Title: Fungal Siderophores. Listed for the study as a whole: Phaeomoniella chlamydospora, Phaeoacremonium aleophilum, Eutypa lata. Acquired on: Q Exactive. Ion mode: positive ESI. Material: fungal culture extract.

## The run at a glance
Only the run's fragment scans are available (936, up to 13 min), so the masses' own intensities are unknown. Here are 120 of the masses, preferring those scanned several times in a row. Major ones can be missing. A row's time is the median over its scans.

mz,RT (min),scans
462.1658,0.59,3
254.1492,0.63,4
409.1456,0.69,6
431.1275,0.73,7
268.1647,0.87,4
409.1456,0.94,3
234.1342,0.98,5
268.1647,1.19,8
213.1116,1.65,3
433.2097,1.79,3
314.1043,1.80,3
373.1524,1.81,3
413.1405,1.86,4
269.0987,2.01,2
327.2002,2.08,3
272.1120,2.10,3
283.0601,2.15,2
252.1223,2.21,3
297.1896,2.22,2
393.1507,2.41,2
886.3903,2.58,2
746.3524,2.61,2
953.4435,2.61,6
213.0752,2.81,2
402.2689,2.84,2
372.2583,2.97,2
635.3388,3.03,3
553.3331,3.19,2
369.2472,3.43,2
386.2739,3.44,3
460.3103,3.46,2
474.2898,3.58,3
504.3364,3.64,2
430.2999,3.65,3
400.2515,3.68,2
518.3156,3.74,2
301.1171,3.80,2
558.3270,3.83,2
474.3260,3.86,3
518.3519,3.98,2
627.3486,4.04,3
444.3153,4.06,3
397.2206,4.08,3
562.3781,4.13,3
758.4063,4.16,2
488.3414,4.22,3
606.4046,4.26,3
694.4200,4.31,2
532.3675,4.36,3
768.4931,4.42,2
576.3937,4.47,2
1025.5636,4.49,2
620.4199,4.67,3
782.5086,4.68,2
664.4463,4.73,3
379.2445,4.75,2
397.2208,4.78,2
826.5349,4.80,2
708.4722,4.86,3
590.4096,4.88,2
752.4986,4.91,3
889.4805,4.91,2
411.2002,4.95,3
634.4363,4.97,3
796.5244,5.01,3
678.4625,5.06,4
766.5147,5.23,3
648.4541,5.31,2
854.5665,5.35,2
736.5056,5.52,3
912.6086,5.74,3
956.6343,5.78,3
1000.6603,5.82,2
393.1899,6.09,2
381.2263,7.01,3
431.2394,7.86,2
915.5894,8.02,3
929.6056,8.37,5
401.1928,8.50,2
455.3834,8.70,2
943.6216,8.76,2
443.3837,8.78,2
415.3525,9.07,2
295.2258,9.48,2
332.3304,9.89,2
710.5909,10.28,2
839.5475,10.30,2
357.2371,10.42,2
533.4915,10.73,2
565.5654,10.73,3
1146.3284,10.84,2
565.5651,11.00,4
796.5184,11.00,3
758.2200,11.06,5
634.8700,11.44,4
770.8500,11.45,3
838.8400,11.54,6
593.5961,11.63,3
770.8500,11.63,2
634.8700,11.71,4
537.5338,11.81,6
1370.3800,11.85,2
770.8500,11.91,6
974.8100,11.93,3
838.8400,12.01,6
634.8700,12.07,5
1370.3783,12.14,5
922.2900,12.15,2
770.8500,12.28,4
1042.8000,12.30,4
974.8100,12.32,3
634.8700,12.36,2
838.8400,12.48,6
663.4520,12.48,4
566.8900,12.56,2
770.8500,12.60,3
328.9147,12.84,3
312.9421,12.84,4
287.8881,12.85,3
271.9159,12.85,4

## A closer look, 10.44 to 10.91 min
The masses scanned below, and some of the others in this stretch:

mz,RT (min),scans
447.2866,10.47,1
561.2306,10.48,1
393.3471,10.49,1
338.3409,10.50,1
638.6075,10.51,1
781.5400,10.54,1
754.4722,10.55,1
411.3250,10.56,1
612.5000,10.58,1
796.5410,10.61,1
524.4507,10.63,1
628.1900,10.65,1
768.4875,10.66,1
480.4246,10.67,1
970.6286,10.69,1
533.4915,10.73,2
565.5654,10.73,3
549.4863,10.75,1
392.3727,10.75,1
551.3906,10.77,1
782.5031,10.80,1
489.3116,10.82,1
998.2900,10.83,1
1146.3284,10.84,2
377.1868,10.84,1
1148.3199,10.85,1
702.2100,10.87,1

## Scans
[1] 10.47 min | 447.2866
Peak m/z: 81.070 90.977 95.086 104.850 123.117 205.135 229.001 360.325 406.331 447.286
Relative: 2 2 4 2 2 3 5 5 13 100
By mass alone: 123.117 C9H15+, 95.086 C7H11+, 81.070 C6H9+. Formula: undetermined. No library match.

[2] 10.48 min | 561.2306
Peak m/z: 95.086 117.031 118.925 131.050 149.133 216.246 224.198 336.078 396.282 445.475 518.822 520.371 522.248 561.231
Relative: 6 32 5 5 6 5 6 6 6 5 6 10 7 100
By mass alone: 149.133 C11H17+, 95.086 C7H11+. Formula: undetermined. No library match.

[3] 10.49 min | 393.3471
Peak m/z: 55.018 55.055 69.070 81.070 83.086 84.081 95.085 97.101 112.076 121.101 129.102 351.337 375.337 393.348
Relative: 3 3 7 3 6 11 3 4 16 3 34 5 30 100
Composition C24H45N2O2+; not identified further.
Peak assignments:
  m/z 393.348 precursor
  m/z 375.337 C24H43N2O+
  m/z 351.337 C22H43N2O+
  m/z 129.102 C6H13N2O+
  m/z 121.101 C9H13+
  m/z 112.076 C6H10NO+
  m/z 97.101 C7H13+
  m/z 95.085 C7H11+
  m/z 84.081 C5H10N+
  m/z 83.086 C6H11+
  m/z 81.070 C6H9+
  m/z 69.070 C5H9+
  m/z 55.055 C4H7+
  m/z 55.018 C3H3O+

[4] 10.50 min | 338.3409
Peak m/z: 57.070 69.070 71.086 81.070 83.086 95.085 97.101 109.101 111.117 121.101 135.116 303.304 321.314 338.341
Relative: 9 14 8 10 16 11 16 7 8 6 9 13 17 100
Likely formula C22H43NO ([M+H]+, ion C22H44NO+).
Peak assignments:
  m/z 338.341 precursor
  m/z 321.314 C22H41O+
  m/z 303.304 C22H39+
  m/z 135.116 C10H15+
  m/z 121.101 C9H13+
  m/z 111.117 C8H15+
  m/z 109.101 C8H13+
  m/z 97.101 C7H13+
  m/z 95.085 C7H11+
  m/z 83.086 C6H11+
  m/z 81.070 C6H9+
  m/z 71.086 C5H11+
  m/z 69.070 C5H9+
  m/z 57.070 C4H9+

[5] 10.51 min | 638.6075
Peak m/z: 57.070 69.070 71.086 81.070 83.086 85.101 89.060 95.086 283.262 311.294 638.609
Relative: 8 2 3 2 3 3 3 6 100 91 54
Composition C40H80NO4+; not identified further.
Peak assignments:
  m/z 638.609 precursor
  m/z 311.294 C20H39O2+
  m/z 283.262 C18H35O2+
  m/z 95.086 C7H11+
  m/z 57.070 C4H9+

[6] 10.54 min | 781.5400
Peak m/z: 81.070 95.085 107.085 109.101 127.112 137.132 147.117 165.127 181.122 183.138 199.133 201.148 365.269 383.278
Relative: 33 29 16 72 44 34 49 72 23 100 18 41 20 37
By mass alone: 165.127 C11H17O+, 147.117 C11H15+, 137.132 C10H17+, 127.112 C8H15O+, 109.101 C8H13+, 107.085 C8H11+, 95.085 C7H11+, 81.070 C6H9+. Formula: undetermined. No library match.

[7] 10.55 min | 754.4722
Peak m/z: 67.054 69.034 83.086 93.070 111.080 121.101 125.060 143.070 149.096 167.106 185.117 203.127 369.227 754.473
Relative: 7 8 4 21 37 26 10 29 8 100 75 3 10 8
Likely formula C40H64O12 ([M+NH4]+, ion C40H68NO12+).
Peak assignments:
  m/z 754.473 precursor
  m/z 369.227 C20H33O6+
  m/z 185.117 C10H17O3+
  m/z 167.106 C10H15O2+
  m/z 149.096 C10H13O+
  m/z 143.070 C7H11O3+
  m/z 125.060 C7H9O2+
  m/z 121.101 C9H13+
  m/z 111.080 C7H11O+
  m/z 93.070 C7H9+
  m/z 83.086 C6H11+
  m/z 69.034 C4H5O+
  m/z 67.054 C5H7+

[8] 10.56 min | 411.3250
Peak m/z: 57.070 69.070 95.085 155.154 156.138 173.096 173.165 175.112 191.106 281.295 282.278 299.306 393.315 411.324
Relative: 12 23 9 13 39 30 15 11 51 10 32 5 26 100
Tentatively CC(C)C(C)C=CC(C)C1CCC2C3=C(CCC21C)C1(C)CCC(O)CC1=CC3=O or a related isomer (C28H42O2, [M+H]+). A better scan would help confirm this.
Structure candidates, most likely first:
  CC(C)C(C)C=CC(C)C1CCC2C3=C(CCC21C)C1(C)CCC(O)CC1=CC3=O as [M+H]+: 35%
  Ergosterol peroxide, CC(C)C(C)C=CC(C)C1CCC2C1(C)CCC1C23C=CC2(CC(O)CCC12C)OO3 as [M+H-H2O]+: 3%
  none of these: 62%
Peak assignments:
  m/z 411.324 precursor
  m/z 393.315 C28H41O+
  m/z 191.106 C12H15O2+
  m/z 175.112 C12H15O+
  m/z 173.096 C12H13O+
  m/z 95.085 C7H11+
  m/z 69.070 C5H9+
  m/z 57.070 C4H9+

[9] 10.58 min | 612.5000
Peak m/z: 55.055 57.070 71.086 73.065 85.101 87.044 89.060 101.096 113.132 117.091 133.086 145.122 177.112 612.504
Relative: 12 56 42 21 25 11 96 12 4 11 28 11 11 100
By mass alone: 145.122 C8H17O2+, 133.086 C6H13O3+, 117.091 C6H13O2+, 101.096 C6H13O+, 89.060 C4H9O2+, 87.044 C4H7O2+, 85.101 C6H13+, 73.065 C4H9O+, 71.086 C5H11+. Commonly read as 133.086 (polyethylene glycol unit), 89.060 (polyethylene glycol unit), though other structures fit. Formula: undetermined. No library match.

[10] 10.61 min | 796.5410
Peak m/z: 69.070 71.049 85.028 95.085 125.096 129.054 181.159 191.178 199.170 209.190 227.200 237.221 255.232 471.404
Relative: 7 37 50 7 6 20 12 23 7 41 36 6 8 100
By mass alone: 129.054 C6H9O3+, 125.096 C8H13O+, 95.085 C7H11+, 85.028 C4H5O2+, 71.049 C4H7O+, 69.070 C5H9+. Formula: undetermined. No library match.

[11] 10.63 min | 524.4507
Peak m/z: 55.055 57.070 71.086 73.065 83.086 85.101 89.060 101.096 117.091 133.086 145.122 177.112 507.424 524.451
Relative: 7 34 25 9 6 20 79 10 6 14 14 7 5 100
Tentatively CCCCCCCCCCCCCCCCOCCOCCOCCOCCOCCOCCO or a related isomer (C28H58O7, [M+NH4]+).
Peak assignments:
  m/z 524.451 precursor
  m/z 507.424 C28H59O7+
  m/z 145.122 C8H17O2+
  m/z 117.091 C6H13O2+
  m/z 101.096 C6H13O+
  m/z 85.101 C6H13+
  m/z 83.086 C6H11+
  m/z 73.065 C4H9O+
  m/z 71.086 C5H11+
  m/z 57.070 C4H9+
  m/z 55.055 C4H7+

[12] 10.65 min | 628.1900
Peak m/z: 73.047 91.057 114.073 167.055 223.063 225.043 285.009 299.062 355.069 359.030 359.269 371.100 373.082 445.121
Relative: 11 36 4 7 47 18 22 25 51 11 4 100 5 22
Reads as siloxane background ion.

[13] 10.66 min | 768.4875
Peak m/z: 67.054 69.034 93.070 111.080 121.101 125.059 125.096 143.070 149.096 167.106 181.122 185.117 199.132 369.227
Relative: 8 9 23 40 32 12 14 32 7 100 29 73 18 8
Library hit: Monactin; C41H66O12; [M+NH4]+; CCC1CC2CCC(O2)C(C)C(=O)OC(C)CC2CCC(O2)C(C)C(=O)OC(C)CC2CCC(O2)C(C)C(=O)OC(C)CC2CCC(O2)C(C)C(=O)O1.
Peak assignments:
  m/z 369.227 C20H33O6+
  m/z 199.132 C11H19O3+
  m/z 185.117 C10H17O3+
  m/z 181.122 C11H17O2+
  m/z 167.106 C10H15O2+
  m/z 149.096 C10H13O+
  m/z 143.070 C7H11O3+
  m/z 125.096 C8H13O+
  m/z 125.059 C7H9O2+
  m/z 121.101 C9H13+
  m/z 111.080 C7H11O+
  m/z 93.070 C7H9+
  m/z 69.034 C4H5O+
  m/z 67.054 C5H7+

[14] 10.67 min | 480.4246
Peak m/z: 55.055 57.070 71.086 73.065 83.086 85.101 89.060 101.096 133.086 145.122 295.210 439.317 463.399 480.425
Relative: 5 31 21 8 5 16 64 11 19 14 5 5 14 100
Tentatively CCCCCCCCCCCCOCCOCCOCCOCCOCCOCCCC or a related isomer (C26H54O6, [M+NH4]+).
Peak assignments:
  m/z 480.425 precursor
  m/z 463.399 C26H55O6+
  m/z 295.210 C14H31O6+
  m/z 145.122 C8H17O2+
  m/z 101.096 C6H13O+
  m/z 85.101 C6H13+
  m/z 83.086 C6H11+
  m/z 73.065 C4H9O+
  m/z 71.086 C5H11+
  m/z 57.070 C4H9+
  m/z 55.055 C4H7+

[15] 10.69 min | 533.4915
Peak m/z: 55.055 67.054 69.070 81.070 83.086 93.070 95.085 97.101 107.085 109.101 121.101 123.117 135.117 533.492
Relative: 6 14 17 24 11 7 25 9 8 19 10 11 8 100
Tentative composition C35H65O3+.
Peak assignments:
  m/z 533.492 precursor
  m/z 135.117 C10H15+
  m/z 123.117 C9H15+
  m/z 121.101 C9H13+
  m/z 109.101 C8H13+
  m/z 107.085 C8H11+
  m/z 97.101 C7H13+
  m/z 95.085 C7H11+
  m/z 93.070 C7H9+
  m/z 83.086 C6H11+
  m/z 81.070 C6H9+
  m/z 69.070 C5H9+
  m/z 67.054 C5H7+
  m/z 55.055 C4H7+

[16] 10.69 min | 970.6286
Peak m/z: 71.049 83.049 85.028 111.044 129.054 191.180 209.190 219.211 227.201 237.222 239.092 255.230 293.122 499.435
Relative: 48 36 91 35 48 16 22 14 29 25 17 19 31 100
By mass alone: 129.054 C6H9O3+, 111.044 C6H7O2+, 85.028 C4H5O2+, 83.049 C5H7O+, 71.049 C4H7O+. Formula: undetermined. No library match.

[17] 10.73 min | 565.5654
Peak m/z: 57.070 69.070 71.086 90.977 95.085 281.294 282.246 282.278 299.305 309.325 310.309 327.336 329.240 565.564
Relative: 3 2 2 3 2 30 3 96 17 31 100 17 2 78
Likely N-[2-(hexadecanoylamino)ethyl]octadecanamide, CCCCCCCCCCCCCCCCCC(=O)NCCNC(=O)CCCCCCCCCCCCCCC or a close isomer (C36H72N2O2, [M+H]+).
Peak assignments:
  m/z 565.564 precursor
  m/z 327.336 C20H43N2O+
  m/z 310.309 C20H40NO+
  m/z 309.325 C20H41N2+
  m/z 299.305 C18H39N2O+
  m/z 282.278 C18H36NO+
  m/z 281.294 C18H37N2+

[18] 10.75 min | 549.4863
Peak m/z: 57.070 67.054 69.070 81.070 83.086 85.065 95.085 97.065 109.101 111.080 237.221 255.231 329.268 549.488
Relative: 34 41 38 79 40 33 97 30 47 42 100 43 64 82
Composition C35H65O4+; not identified further.
Peak assignments:
  m/z 549.488 precursor
  m/z 329.268 C19H37O4+
  m/z 255.231 C16H31O2+
  m/z 237.221 C16H29O+
  m/z 111.080 C7H11O+
  m/z 109.101 C8H13+
  m/z 97.065 C6H9O+
  m/z 95.085 C7H11+
  m/z 85.065 C5H9O+
  m/z 83.086 C6H11+
  m/z 81.070 C6H9+
  m/z 69.070 C5H9+
  m/z 67.054 C5H7+
  m/z 57.070 C4H9+

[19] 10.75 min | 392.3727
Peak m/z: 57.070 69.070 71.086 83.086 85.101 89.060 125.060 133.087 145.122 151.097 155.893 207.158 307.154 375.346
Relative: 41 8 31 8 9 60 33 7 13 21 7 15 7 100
Tentatively 1-[2-[2-(2-butoxyethoxy)ethoxy]ethoxy]dodecane, CCCCCCCCCCCCOCCOCCOCCOCCCC or a related isomer (C22H46O4, [M+NH4]+).
Peak assignments:
  m/z 375.346 C22H47O4+
  m/z 207.158 C10H23O4+
  m/z 145.122 C8H17O2+
  m/z 85.101 C6H13+
  m/z 83.086 C6H11+
  m/z 71.086 C5H11+
  m/z 69.070 C5H9+
  m/z 57.070 C4H9+

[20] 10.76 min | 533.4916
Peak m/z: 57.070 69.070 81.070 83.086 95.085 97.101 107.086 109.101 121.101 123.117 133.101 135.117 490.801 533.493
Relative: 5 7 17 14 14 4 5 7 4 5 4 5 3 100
Tentative composition C35H65O3+.
Peak assignments:
  m/z 533.493 precursor
  m/z 135.117 C10H15+
  m/z 133.101 C10H13+
  m/z 123.117 C9H15+
  m/z 121.101 C9H13+
  m/z 109.101 C8H13+
  m/z 107.086 C8H11+
  m/z 97.101 C7H13+
  m/z 95.085 C7H11+
  m/z 83.086 C6H11+
  m/z 81.070 C6H9+
  m/z 69.070 C5H9+
  m/z 57.070 C4H9+

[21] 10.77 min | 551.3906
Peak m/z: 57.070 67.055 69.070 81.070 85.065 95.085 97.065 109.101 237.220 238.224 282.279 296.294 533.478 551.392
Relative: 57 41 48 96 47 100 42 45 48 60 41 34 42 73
Tentative composition C30H56NaO7+.
Peak assignments:
  m/z 551.392 precursor
  m/z 237.220 C16H29O+
  m/z 109.101 C8H13+
  m/z 97.065 C6H9O+
  m/z 95.085 C7H11+
  m/z 85.065 C5H9O+
  m/z 81.070 C6H9+
  m/z 69.070 C5H9+
  m/z 67.055 C5H7+
  m/z 57.070 C4H9+

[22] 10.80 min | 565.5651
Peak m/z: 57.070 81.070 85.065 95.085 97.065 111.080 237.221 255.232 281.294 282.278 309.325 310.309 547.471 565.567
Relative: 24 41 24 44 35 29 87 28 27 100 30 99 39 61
Tentative composition C36H73N2O2+.
Structure candidates for C36H72N2O2 [M+H]+, most likely first:
  N-[2-(hexadecanoylamino)ethyl]octadecanamide, CCCCCCCCCCCCCCCCCC(=O)NCCNC(=O)CCCCCCCCCCCCCCC: 22%
  none of these: 78%
Peak assignments:
  m/z 565.567 precursor
  m/z 310.309 C20H40NO+
  m/z 309.325 C20H41N2+
  m/z 282.278 C18H36NO+
  m/z 281.294 C18H37N2+
  m/z 255.232 C16H31O2+
  m/z 237.221 C16H29O+
  m/z 111.080 C7H11O+
  m/z 97.065 C6H9O+
  m/z 95.085 C7H11+
  m/z 85.065 C5H9O+
  m/z 81.070 C6H9+
  m/z 57.070 C4H9+

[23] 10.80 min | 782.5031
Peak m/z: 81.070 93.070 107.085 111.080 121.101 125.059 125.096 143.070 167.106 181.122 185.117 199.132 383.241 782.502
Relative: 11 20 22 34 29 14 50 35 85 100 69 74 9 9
[M+NH4]+, C42H68O12, CCC1CC2CCC(O2)C(C)C(=O)OC(C)CC2CCC(O2)C(C)C(=O)OC(CC)CC2CCC(O2)C(C)C(=O)OC(C)CC2CCC(O2)C(C)C(=O)O1, Dinactin [level 2].
Peak assignments:
  m/z 782.502 precursor
  m/z 383.241 C21H35O6+
  m/z 199.132 C11H19O3+
  m/z 185.117 C10H17O3+
  m/z 181.122 C11H17O2+
  m/z 167.106 C10H15O2+
  m/z 143.070 C7H11O3+
  m/z 125.096 C8H13O+
  m/z 125.059 C7H9O2+
  m/z 121.101 C9H13+
  m/z 111.080 C7H11O+
  m/z 107.085 C8H11+
  m/z 93.070 C7H9+
  m/z 81.070 C6H9+

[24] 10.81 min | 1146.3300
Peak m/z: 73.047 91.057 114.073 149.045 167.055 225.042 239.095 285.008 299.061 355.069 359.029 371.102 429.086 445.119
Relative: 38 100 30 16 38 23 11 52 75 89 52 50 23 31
Reads as siloxane background ion.

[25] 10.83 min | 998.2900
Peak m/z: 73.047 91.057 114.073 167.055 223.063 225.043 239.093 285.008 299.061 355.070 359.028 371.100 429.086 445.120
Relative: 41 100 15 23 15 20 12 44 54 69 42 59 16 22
Reads as siloxane background ion.

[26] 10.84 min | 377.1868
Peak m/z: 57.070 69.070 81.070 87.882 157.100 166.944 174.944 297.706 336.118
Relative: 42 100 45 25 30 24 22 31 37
By mass alone: 157.100 C12H13+, 81.070 C6H9+, 69.070 C5H9+. Formula: undetermined. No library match.

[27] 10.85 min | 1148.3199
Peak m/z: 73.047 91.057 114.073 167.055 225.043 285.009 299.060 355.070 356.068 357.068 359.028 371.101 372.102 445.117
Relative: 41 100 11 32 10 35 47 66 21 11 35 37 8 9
Reads as siloxane background ion.

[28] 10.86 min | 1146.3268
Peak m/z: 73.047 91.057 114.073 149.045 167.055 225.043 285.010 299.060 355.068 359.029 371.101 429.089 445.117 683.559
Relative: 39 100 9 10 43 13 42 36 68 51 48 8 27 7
Reads as siloxane background ion.

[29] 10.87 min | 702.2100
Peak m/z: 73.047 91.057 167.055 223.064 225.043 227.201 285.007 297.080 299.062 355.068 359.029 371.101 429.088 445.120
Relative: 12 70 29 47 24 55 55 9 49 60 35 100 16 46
Reads as siloxane background ion.

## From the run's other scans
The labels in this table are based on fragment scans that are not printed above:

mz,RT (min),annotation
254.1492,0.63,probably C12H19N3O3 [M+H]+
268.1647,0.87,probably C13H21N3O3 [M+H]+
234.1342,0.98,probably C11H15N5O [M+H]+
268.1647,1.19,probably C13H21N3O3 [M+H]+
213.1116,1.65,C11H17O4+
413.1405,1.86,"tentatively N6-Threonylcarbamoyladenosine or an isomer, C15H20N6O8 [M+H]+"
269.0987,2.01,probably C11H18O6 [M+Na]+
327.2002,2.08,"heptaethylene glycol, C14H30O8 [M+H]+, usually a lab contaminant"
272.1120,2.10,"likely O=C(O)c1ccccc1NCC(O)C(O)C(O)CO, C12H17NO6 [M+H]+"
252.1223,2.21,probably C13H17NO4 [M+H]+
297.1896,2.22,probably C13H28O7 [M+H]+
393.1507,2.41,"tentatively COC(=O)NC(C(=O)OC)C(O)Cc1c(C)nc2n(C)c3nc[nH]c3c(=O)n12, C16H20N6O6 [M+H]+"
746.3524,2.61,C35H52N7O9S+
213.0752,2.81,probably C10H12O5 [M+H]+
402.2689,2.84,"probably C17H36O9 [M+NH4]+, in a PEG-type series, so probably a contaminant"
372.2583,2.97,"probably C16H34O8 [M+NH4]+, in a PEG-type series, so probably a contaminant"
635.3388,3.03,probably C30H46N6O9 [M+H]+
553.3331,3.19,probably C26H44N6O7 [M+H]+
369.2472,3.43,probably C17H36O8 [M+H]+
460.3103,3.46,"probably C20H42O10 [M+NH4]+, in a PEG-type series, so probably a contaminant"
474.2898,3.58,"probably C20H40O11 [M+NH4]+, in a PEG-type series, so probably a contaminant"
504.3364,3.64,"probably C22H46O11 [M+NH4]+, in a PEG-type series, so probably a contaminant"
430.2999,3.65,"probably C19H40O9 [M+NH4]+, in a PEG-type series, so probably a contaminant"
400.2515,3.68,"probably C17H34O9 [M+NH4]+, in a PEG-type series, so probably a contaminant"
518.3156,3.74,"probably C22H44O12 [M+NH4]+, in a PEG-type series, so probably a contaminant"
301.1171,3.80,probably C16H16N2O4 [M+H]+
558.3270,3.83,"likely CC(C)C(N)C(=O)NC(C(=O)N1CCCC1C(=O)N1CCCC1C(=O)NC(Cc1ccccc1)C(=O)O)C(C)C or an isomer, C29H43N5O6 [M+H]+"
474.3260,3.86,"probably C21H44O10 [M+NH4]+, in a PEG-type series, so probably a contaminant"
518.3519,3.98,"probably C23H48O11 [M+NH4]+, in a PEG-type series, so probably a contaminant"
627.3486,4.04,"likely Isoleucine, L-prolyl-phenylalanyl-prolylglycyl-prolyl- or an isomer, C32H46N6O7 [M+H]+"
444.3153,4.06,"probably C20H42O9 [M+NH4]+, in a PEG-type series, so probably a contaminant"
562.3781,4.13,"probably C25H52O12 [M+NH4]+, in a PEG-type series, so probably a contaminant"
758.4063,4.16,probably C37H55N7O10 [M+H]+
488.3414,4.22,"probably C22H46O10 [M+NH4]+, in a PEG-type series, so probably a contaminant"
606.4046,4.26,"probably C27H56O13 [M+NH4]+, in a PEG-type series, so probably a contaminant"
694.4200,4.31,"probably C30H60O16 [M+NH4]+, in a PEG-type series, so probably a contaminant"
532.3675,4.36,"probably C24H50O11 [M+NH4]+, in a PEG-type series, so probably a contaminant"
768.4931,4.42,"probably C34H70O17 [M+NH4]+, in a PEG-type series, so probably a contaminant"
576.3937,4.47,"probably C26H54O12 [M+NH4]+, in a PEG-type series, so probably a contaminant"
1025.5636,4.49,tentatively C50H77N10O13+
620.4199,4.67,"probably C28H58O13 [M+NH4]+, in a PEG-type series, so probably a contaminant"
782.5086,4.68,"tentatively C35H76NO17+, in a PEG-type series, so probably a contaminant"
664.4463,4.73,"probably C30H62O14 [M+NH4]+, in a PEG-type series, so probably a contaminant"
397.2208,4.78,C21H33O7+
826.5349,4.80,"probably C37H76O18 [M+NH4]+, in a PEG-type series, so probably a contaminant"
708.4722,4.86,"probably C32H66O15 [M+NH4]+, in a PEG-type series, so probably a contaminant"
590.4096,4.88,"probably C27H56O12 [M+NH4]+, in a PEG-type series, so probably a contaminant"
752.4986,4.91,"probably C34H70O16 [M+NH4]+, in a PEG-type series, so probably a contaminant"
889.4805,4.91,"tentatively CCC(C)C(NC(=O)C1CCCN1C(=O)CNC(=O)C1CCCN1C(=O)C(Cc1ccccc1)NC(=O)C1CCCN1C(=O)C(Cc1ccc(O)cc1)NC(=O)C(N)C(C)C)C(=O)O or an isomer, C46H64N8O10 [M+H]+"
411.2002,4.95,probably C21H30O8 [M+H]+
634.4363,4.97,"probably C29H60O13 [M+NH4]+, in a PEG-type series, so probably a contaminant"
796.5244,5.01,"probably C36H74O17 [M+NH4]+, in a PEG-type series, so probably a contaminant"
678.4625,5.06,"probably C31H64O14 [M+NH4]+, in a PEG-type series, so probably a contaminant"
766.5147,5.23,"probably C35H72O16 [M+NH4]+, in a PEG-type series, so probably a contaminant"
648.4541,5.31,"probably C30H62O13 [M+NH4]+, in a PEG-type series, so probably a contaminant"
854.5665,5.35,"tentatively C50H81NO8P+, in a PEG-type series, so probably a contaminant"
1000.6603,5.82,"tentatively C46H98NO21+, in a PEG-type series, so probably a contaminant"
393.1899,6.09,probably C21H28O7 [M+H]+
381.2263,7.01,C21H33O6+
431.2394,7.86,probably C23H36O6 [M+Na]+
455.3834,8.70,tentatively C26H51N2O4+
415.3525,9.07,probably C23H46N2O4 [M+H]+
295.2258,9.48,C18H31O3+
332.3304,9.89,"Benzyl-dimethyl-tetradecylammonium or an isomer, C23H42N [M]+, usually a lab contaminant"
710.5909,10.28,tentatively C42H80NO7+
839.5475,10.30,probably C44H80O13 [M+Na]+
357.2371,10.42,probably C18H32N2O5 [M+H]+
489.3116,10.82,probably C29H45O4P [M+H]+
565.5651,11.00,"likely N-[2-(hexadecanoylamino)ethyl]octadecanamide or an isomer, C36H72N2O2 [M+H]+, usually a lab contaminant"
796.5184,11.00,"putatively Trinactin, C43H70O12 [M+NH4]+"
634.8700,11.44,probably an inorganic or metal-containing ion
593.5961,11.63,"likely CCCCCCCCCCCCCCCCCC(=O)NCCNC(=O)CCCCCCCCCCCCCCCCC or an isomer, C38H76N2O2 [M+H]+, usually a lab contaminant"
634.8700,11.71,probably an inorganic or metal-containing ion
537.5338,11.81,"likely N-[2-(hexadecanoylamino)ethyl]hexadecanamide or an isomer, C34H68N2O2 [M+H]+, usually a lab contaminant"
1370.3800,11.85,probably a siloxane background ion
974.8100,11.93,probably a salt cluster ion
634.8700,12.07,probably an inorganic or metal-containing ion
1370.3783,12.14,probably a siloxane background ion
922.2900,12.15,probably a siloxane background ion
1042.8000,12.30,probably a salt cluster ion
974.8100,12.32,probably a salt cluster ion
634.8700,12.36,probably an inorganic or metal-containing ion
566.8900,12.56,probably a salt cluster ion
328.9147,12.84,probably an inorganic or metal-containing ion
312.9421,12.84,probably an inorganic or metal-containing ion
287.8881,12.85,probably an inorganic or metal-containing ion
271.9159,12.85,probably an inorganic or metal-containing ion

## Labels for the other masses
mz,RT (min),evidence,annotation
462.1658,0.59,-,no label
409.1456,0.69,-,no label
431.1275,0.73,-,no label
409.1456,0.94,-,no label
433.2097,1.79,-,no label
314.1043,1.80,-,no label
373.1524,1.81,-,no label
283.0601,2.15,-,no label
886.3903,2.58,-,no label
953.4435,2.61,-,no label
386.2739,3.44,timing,probably [M+NH4]+ of the molecule that gives 369.2472 (C17H36O8)
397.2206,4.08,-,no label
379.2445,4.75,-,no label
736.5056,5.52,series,"likely an ethoxylated polymer, one of a series with steps of C2H4O"
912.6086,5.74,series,"likely an ethoxylated polymer, one of a series with steps of C2H4O"
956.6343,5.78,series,"likely an ethoxylated polymer, one of a series with steps of C2H4O"
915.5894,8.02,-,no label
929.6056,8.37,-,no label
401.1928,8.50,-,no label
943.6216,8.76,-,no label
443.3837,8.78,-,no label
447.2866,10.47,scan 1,no label
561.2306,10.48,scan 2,no label
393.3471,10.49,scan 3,C24H45N2O2+
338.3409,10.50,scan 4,probably C22H43NO [M+H]+
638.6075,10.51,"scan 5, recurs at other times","C40H80NO4+ (perhaps background, or a peak's tail)"
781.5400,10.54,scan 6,no label
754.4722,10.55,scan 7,probably C40H64O12 [M+NH4]+
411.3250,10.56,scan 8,"tentatively CC(C)C(C)C=CC(C)C1CCC2C3=C(CCC21C)C1(C)CCC(O)CC1=CC3=O or an isomer, C28H42O2 [M+H]+"
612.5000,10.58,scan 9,no label
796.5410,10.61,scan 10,no label
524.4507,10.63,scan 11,"tentatively CCCCCCCCCCCCCCCCOCCOCCOCCOCCOCCOCCO or an isomer, C28H58O7 [M+NH4]+, usually a lab contaminant"
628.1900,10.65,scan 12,probably a siloxane background ion
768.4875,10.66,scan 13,"putatively Monactin, C41H66O12 [M+NH4]+"
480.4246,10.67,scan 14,"tentatively CCCCCCCCCCCCOCCOCCOCCOCCOCCOCCCC or an isomer, C26H54O6 [M+NH4]+, usually a lab contaminant"
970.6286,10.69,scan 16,no label
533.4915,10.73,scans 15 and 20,tentatively C35H65O3+
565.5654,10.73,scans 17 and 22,"likely N-[2-(hexadecanoylamino)ethyl]octadecanamide or an isomer, C36H72N2O2 [M+H]+, usually a lab contaminant"
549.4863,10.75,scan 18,C35H65O4+
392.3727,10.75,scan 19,"tentatively 1-[2-[2-(2-butoxyethoxy)ethoxy]ethoxy]dodecane or an isomer, C22H46O4 [M+NH4]+, usually a lab contaminant"
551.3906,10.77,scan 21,tentatively C30H56NaO7+
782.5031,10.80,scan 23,"putatively Dinactin, C42H68O12 [M+NH4]+"
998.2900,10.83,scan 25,probably a siloxane background ion
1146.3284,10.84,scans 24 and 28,probably a siloxane background ion
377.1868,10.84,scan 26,no label
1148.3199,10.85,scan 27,probably a siloxane background ion
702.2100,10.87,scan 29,probably a siloxane background ion
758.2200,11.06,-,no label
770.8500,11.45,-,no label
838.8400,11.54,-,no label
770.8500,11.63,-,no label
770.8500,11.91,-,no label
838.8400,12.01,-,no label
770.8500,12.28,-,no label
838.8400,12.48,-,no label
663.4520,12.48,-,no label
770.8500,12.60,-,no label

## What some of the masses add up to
- At 3.43 min, 2 masses probably come from one molecule, C17H36O8: 369.2472 [M+H]+ and 386.2739 [M+NH4]+.